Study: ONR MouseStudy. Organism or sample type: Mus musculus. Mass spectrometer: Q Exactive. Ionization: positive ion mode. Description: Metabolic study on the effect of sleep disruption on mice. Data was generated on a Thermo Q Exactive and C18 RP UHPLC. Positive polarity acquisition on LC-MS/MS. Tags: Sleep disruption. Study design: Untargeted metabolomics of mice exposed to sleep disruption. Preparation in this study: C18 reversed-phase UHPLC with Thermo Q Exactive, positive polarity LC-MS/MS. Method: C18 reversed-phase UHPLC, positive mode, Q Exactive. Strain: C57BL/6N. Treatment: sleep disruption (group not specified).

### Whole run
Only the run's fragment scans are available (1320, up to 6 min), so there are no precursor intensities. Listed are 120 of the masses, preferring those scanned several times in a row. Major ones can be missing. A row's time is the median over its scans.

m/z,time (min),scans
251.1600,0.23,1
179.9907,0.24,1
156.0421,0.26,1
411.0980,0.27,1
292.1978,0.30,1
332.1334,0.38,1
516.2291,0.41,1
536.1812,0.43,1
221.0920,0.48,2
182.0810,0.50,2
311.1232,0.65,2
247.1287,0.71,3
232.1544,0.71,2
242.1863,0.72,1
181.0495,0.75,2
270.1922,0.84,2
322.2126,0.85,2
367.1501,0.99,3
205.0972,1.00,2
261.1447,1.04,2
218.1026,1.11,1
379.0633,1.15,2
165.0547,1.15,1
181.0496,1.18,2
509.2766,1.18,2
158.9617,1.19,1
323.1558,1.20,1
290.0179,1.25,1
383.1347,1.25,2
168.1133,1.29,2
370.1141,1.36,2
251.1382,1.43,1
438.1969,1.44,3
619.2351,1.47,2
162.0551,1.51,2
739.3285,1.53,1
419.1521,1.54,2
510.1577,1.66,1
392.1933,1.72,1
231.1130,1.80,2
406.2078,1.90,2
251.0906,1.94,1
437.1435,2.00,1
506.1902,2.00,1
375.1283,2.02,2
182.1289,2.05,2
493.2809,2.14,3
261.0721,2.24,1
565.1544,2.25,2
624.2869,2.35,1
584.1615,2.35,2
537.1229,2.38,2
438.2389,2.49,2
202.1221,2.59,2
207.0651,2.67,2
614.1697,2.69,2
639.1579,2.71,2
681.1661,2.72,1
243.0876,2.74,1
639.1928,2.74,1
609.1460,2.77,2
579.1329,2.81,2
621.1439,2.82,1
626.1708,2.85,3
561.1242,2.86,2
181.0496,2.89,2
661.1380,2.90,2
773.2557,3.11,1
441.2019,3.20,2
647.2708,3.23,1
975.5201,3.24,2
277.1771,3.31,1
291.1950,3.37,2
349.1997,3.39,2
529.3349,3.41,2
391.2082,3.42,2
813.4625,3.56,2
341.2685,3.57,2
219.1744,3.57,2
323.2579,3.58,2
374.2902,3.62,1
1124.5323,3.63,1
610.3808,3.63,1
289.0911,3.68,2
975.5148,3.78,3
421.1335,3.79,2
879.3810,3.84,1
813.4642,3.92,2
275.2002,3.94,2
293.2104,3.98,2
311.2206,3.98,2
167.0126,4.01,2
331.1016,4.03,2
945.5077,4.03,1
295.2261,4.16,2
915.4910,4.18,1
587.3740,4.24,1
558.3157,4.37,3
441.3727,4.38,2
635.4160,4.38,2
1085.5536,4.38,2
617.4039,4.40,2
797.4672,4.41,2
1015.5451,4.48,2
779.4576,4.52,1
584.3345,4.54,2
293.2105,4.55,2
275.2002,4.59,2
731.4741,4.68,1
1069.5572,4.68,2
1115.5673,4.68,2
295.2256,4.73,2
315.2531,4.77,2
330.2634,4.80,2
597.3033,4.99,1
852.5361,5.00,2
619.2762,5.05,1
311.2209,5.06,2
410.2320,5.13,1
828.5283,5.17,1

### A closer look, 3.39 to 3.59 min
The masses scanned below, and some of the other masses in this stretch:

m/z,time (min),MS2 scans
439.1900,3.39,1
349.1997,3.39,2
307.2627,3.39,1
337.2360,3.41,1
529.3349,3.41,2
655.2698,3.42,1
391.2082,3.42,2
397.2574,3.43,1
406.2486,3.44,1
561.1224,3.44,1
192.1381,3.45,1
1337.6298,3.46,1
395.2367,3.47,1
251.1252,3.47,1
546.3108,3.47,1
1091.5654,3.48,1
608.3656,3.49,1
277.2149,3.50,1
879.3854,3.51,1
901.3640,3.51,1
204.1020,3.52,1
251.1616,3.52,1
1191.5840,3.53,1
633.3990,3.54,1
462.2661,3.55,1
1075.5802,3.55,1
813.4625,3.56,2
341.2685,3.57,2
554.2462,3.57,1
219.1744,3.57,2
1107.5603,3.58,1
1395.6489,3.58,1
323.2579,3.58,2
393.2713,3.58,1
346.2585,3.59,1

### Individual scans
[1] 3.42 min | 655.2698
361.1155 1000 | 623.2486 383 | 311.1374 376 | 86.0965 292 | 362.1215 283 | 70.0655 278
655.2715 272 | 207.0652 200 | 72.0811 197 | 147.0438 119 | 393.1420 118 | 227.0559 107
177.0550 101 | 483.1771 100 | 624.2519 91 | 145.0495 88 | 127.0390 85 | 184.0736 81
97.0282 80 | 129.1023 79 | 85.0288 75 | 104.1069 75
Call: Best ion formula, uncertain: C34H40N4NaO8+.
Candidates for C34H40N4O8 [M+Na]+, with the chance of each:
  C=CC1=C(C)C(Cc2[nH]c(C3c4[nH]c(CC5NC(=O)C(C)=C5CCO)c(C)c4C(=O)C3C(=O)OC)c(CCC(=O)O)c2C)NC1=O 44%
  something else 56%
Peak assignments:
  m/z 70.0655 C4H8N+
  m/z 72.0811 C4H10N+
  m/z 85.0288 C4H5O2+
  m/z 86.0965 C5H12N+
  m/z 97.0282 C5H5O2+
  m/z 104.1069 C5H14NO+
  m/z 127.0390 C6H7O3+
  m/z 129.1023 C6H13N2O+
  m/z 145.0495 C6H9O4+
  m/z 147.0438 C9H7O2+
  m/z 177.0550 C10H9O3+
  m/z 623.2486 C33H36N4NaO7+ (loss of CH4O)
  m/z 655.2715 C34H40N4NaO8+ precursor

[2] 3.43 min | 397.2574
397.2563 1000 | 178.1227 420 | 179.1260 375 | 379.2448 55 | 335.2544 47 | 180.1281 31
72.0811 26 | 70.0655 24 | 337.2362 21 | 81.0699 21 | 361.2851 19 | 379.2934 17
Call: Best ion formula, uncertain: C22H37O6+. A better scan would help confirm this.

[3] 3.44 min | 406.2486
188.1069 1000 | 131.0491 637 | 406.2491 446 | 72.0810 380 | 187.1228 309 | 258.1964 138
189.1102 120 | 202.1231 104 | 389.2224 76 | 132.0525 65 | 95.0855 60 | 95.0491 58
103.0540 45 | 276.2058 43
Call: Likely formula C25H31N3O2 ([M+H]+, ion C25H32N3O2+).
Candidates for C25H31N3O2 [M+H]+, with the chance of each:
  Maytenine, O=C(C=Cc1ccccc1)NCCCCNCCCNC(=O)C=Cc1ccccc1 26%
  NCCCCN(CCCNC(=O)C=Cc1ccccc1)C(=O)C=Cc1ccccc1 (in silico) 7%
  something else 67%
Peak assignments:
  m/z 72.0810 C4H10N+
  m/z 95.0491 C6H7O+
  m/z 95.0855 C7H11+
  m/z 103.0540 C8H7+
  m/z 131.0491 C9H7O+
  m/z 187.1228 C12H15N2+
  m/z 188.1069 C12H14NO+
  m/z 202.1231 C13H16NO+
  m/z 258.1964 C16H24N3+
  m/z 276.2058 C16H26N3O+
  m/z 389.2224 C25H29N2O2+ (loss of NH3)
  m/z 406.2491 C25H32N3O2+ precursor

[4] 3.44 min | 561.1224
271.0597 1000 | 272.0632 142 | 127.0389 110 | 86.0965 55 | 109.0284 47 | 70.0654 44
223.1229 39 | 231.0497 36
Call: Ion formula C26H25O14+; adduct and structure open.
Peak assignments:
  m/z 109.0284 C6H5O2+
  m/z 127.0389 C6H7O3+
  m/z 271.0597 C15H11O5+

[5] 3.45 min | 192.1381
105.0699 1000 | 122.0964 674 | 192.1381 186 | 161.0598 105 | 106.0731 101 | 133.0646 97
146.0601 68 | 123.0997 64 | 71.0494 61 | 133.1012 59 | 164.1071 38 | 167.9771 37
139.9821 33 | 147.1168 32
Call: Likely formula C12H17NO ([M+H]+, ion C12H18NO+).
Candidates for C12H17NO [M+H]+, with the chance of each:
  N-Phenethylisobutyramide, CC(C)C(=O)NCCc1ccccc1 24%
  C4 0 N-Acyl 2-phenylethylamine, CCCC(=O)NCCc1ccccc1 13%
  something else 63%
Peak assignments:
  m/z 71.0494 C4H7O+
  m/z 105.0699 C8H9+ (loss of C4H9NO)
  m/z 122.0964 C8H12N+ (loss of C4H6O)
  m/z 133.0646 C9H9O+ (loss of C3H9N)
  m/z 133.1012 C10H13+ (loss of C2H5NO)
  m/z 192.1381 C12H18NO+ precursor

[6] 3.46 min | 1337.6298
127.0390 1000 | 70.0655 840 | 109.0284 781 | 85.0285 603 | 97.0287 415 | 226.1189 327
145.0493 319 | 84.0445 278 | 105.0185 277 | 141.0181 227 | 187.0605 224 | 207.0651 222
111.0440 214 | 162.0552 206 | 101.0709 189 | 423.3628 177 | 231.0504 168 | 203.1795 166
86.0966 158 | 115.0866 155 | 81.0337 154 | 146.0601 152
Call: Small ions: 115.0866 C5H11N2O+, 105.0185 C3H5O4+, 101.0709 C4H9N2O+, 97.0287 C5H5O2+, 86.0966 C5H12N+, 85.0285 C4H5O2+, 84.0445 C4H6NO+, 81.0337 C5H5O+, 70.0655 C4H8N+. Formula: undetermined. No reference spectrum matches.

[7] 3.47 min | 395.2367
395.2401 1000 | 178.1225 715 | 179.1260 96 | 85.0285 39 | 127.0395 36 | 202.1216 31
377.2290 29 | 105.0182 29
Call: Small ions: 85.0285 C4H5O2+. Formula candidates: C17H35N2O8+ 0.22. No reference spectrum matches.

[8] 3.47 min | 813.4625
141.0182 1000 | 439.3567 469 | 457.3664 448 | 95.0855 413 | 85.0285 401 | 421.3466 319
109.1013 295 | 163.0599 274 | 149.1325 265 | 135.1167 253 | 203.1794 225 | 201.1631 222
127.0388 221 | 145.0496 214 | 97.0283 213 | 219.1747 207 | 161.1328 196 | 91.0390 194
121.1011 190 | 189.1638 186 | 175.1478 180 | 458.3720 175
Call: Small ions: 161.1328 C12H17+, 149.1325 C11H17+, 135.1167 C10H15+, 121.1011 C9H13+, 109.1013 C8H13+, 95.0855 C7H11+, 91.0390 C3H7O3+, 85.0285 C4H5O2+. Formula: undetermined. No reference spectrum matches.

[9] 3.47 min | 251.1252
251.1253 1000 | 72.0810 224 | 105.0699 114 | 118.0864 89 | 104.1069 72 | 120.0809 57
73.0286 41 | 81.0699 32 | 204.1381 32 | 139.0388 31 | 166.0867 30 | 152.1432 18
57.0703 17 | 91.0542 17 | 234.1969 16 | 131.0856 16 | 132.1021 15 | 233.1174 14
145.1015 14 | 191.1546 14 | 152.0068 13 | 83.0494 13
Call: Small ions: 132.1021 C6H14NO2+, 120.0809 C8H10N+, 118.0864 C5H12NO2+, 104.1069 C5H14NO+, 83.0494 C5H7O+, 81.0699 C6H9+, 73.0286 C3H5O2+, 72.0810 C4H10N+, 57.0703 C4H9+. Formula: undetermined. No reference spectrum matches.

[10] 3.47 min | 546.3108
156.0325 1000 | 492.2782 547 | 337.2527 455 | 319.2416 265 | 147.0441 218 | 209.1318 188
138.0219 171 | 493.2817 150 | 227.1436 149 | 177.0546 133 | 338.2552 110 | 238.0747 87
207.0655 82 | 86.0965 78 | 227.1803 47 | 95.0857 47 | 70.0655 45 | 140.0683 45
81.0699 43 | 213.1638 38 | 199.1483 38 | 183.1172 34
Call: Likely formula C27H47NO8S ([M+H]+, ion C27H48NO8S+).
Candidates for C27H47NO8S [M+H]+, with the chance of each:
  CC(CCC(=O)NC(CO)CS(=O)(=O)O)C1CCC2C3C(O)CC4CC(O)CCC4(C)C3CC(O)C12C 45%
  CC(CCC(=O)NCC(O)CS(=O)(=O)O)C1CCC2C3C(O)CC4CC(O)CCC4(C)C3CC(O)C12C (in silico) 7%
  something else 48%
Peak assignments:
  m/z 70.0655 C4H8N+
  m/z 81.0699 C6H9+
  m/z 86.0965 C5H12N+
  m/z 95.0857 C7H11+
  m/z 138.0219 C3H8NO3S+
  m/z 147.0441 C9H7O2+
  m/z 156.0325 C3H10NO4S+
  m/z 177.0546 C10H9O3+
  m/z 207.0655 C11H11O4+
  m/z 209.1318 C16H17+
  m/z 227.1436 C16H19O+
  m/z 227.1803 C17H23+
  m/z 238.0747 C8H16NO5S+
  m/z 319.2416 C24H31+
  m/z 337.2527 C24H33O+
  m/z 492.2782 C27H42NO5S+ (loss of 3 H2O)

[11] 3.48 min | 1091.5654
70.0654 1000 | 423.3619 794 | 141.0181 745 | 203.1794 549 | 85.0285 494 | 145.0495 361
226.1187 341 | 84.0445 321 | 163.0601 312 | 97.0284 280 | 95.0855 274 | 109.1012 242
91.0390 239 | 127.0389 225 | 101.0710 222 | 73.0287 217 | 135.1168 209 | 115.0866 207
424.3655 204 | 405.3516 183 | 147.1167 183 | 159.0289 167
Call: Small ions: 147.1167 C11H15+, 135.1168 C10H15+, 115.0866 C5H11N2O+, 109.1012 C8H13+, 101.0710 C4H9N2O+, 95.0855 C7H11+, 91.0390 C3H7O3+, 85.0285 C4H5O2+, 84.0445 C4H6NO+, 73.0287 C3H5O2+, 70.0654 C4H8N+. Formula: undetermined. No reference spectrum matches.

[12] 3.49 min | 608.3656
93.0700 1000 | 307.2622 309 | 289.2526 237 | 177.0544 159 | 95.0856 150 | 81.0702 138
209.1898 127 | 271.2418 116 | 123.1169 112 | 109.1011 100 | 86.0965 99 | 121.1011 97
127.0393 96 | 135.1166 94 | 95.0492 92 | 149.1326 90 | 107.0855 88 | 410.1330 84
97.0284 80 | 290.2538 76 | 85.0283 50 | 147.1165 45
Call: Likely formula C29H50O12 ([M+NH4]+, ion C29H54NO12+).
Peak assignments:
  m/z 81.0702 C6H9+
  m/z 85.0283 C4H5O2+
  m/z 93.0700 C7H9+
  m/z 95.0492 C6H7O+
  m/z 95.0856 C7H11+
  m/z 97.0284 C5H5O2+
  m/z 107.0855 C8H11+
  m/z 109.1011 C8H13+
  m/z 121.1011 C9H13+
  m/z 123.1169 C9H15+
  m/z 127.0393 C6H7O3+
  m/z 135.1166 C10H15+
  m/z 147.1165 C11H15+
  m/z 149.1326 C11H17+
  m/z 177.0544 C10H9O3+
  m/z 209.1898 C14H25O+
  m/z 271.2418 C20H31+
  m/z 289.2526 C20H33O+
  m/z 307.2622 C20H35O2+

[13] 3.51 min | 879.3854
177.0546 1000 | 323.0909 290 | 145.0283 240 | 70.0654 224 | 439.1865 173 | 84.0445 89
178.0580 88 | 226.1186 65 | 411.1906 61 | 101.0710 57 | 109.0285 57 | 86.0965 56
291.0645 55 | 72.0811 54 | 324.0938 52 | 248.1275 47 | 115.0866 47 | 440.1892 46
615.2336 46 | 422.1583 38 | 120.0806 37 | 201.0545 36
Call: Small ions: 101.0710 C4H9N2O+, 86.0965 C5H12N+, 84.0445 C4H6NO+, 72.0811 C4H10N+, 70.0654 C4H8N+. Formula: undetermined. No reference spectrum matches.

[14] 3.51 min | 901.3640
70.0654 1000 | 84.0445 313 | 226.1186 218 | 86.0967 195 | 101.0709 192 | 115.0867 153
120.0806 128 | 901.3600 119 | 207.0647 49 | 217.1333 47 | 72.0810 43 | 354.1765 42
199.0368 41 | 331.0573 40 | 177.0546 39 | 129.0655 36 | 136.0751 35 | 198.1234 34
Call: Small ions: 120.0806 C8H10N+, 115.0867 C5H11N2O+, 101.0709 C4H9N2O+, 86.0967 C5H12N+, 84.0445 C4H6NO+, 70.0654 C4H8N+. Formula: undetermined. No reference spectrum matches.

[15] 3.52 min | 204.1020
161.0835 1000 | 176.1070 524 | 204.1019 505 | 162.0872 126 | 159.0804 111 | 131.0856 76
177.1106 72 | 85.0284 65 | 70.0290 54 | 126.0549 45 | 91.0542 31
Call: Likely formula C12H13NO2 ([M+H]+, ion C12H14NO2+).
Peak assignments:
  m/z 70.0290 C3H4NO+
  m/z 85.0284 C4H5O2+
  m/z 126.0549 C6H8NO2+ (loss of C6H6)
  m/z 131.0856 C10H11+ (loss of C2H3NO2)
  m/z 159.0804 C11H11O+ (loss of CH3NO)
  m/z 161.0835 C10H11NO+•
  m/z 176.1070 C11H14NO+ (loss of CO)
  m/z 204.1019 C12H14NO2+ precursor

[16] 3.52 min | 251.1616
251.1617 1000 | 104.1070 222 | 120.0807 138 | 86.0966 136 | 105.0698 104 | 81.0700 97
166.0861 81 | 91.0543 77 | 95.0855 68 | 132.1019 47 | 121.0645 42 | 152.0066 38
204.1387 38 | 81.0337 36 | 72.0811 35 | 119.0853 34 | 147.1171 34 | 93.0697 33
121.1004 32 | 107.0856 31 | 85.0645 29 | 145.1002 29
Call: Small ions: 121.1004 C9H13+, 104.1070 C5H14NO+, 95.0855 C7H11+, 86.0966 C5H12N+, 81.0700 C6H9+, 72.0811 C4H10N+. Formula: undetermined. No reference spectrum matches.

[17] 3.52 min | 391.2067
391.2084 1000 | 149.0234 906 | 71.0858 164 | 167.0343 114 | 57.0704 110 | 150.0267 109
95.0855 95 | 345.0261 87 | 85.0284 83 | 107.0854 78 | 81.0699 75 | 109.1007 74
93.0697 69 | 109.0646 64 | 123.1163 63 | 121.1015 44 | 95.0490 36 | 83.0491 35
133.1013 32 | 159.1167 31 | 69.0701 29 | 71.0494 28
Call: Best ion formula, uncertain: C20H32NaO6+.
Peak assignments:
  m/z 57.0704 C4H9+
  m/z 71.0858 C5H11+
  m/z 81.0699 C6H9+
  m/z 85.0284 C4H5O2+
  m/z 93.0697 C7H9+
  m/z 95.0855 C7H11+
  m/z 107.0854 C8H11+
  m/z 109.0646 C7H9O+
  m/z 109.1007 C8H13+
  m/z 121.1015 C9H13+
  m/z 123.1163 C9H15+
  m/z 149.0234 C8H5O3+
  m/z 167.0343 C8H7O4+
  m/z 391.2084 C20H32NaO6+ precursor

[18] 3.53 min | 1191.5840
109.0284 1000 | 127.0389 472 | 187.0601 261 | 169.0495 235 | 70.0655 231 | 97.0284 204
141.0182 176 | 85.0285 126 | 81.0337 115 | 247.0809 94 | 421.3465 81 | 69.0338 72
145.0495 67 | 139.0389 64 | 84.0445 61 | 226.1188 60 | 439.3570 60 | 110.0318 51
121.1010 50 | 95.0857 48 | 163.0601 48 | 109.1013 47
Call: Small ions: 85.0285 C4H5O2+, 84.0445 C4H6NO+, 81.0337 C5H5O+, 70.0655 C4H8N+, 69.0338 C4H5O+. Formula: undetermined. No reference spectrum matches.

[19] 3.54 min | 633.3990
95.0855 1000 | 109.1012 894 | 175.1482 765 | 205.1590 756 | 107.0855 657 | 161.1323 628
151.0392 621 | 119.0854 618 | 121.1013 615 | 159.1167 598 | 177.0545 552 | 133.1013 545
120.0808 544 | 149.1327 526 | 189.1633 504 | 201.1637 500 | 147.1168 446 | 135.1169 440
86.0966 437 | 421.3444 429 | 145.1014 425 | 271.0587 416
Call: Small ions: 161.1323 C12H17+, 159.1167 C12H15+, 149.1327 C11H17+, 147.1168 C11H15+, 145.1014 C11H13+, 135.1169 C10H15+, 133.1013 C10H13+, 121.1013 C9H13+, 120.0808 C8H10N+, 119.0854 C9H11+, 109.1012 C8H13+, 107.0855 C8H11+, 95.0855 C7H11+, 86.0966 C5H12N+. Formula: undetermined. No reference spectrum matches.

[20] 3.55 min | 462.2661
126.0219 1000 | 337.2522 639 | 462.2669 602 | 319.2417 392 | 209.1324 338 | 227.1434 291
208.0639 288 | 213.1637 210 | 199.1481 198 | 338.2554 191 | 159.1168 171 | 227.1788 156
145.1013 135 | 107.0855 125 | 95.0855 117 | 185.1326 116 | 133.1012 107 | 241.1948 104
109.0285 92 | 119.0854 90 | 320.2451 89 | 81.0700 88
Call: Best ion formula, uncertain: C26H40NO4S+.
Peak assignments:
  m/z 81.0700 C6H9+
  m/z 95.0855 C7H11+
  m/z 107.0855 C8H11+
  m/z 109.0285 C6H5O2+
  m/z 119.0854 C9H11+
  m/z 126.0219 C2H8NO3S+
  m/z 133.1012 C10H13+
  m/z 145.1013 C11H13+
  m/z 159.1168 C12H15+
  m/z 185.1326 C14H17+
  m/z 199.1481 C15H19+
  m/z 208.0639 C7H14NO4S+
  m/z 209.1324 C16H17+
  m/z 213.1637 C16H21+
  m/z 227.1434 C16H19O+
  m/z 227.1788 C17H23+
  m/z 241.1948 C18H25+
  m/z 319.2417 C24H31+
  m/z 337.2522 C24H33O+
  m/z 462.2669 C26H40NO4S+ precursor

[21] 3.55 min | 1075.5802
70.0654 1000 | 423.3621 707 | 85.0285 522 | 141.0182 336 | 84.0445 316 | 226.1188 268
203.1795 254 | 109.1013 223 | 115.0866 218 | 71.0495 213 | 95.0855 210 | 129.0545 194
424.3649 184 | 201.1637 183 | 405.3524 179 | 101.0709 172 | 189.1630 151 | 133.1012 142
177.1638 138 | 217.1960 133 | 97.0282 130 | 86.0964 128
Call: Small ions: 133.1012 C10H13+, 115.0866 C5H11N2O+, 109.1013 C8H13+, 101.0709 C4H9N2O+, 95.0855 C7H11+, 86.0964 C5H12N+, 85.0285 C4H5O2+, 84.0445 C4H6NO+, 71.0495 C4H7O+, 70.0654 C4H8N+. Formula: undetermined. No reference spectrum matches.

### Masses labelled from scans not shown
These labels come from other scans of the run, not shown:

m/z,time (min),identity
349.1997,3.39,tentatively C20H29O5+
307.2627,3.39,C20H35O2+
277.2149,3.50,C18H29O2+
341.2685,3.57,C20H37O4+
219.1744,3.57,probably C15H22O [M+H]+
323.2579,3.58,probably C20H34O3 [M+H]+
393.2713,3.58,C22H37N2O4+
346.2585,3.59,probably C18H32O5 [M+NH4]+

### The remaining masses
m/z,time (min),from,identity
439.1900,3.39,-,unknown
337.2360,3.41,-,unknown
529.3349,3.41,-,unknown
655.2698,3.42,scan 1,tentatively C34H40N4NaO8+
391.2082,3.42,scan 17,tentatively C20H32NaO6+
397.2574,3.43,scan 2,tentatively C22H37O6+
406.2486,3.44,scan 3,probably C25H31N3O2 [M+H]+
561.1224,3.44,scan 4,C26H25O14+
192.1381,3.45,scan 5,probably C12H17NO [M+H]+
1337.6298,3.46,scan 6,unknown
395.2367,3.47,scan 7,unknown
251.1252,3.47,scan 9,unknown
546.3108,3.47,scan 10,probably C27H47NO8S [M+H]+
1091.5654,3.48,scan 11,unknown
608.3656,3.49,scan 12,probably C29H50O12 [M+NH4]+
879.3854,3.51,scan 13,unknown
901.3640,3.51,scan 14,unknown
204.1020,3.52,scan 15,probably C12H13NO2 [M+H]+
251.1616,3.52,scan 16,unknown
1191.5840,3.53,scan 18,unknown
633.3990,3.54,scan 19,unknown
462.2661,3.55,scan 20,tentatively C26H40NO4S+
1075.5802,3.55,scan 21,unknown
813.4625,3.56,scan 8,unknown
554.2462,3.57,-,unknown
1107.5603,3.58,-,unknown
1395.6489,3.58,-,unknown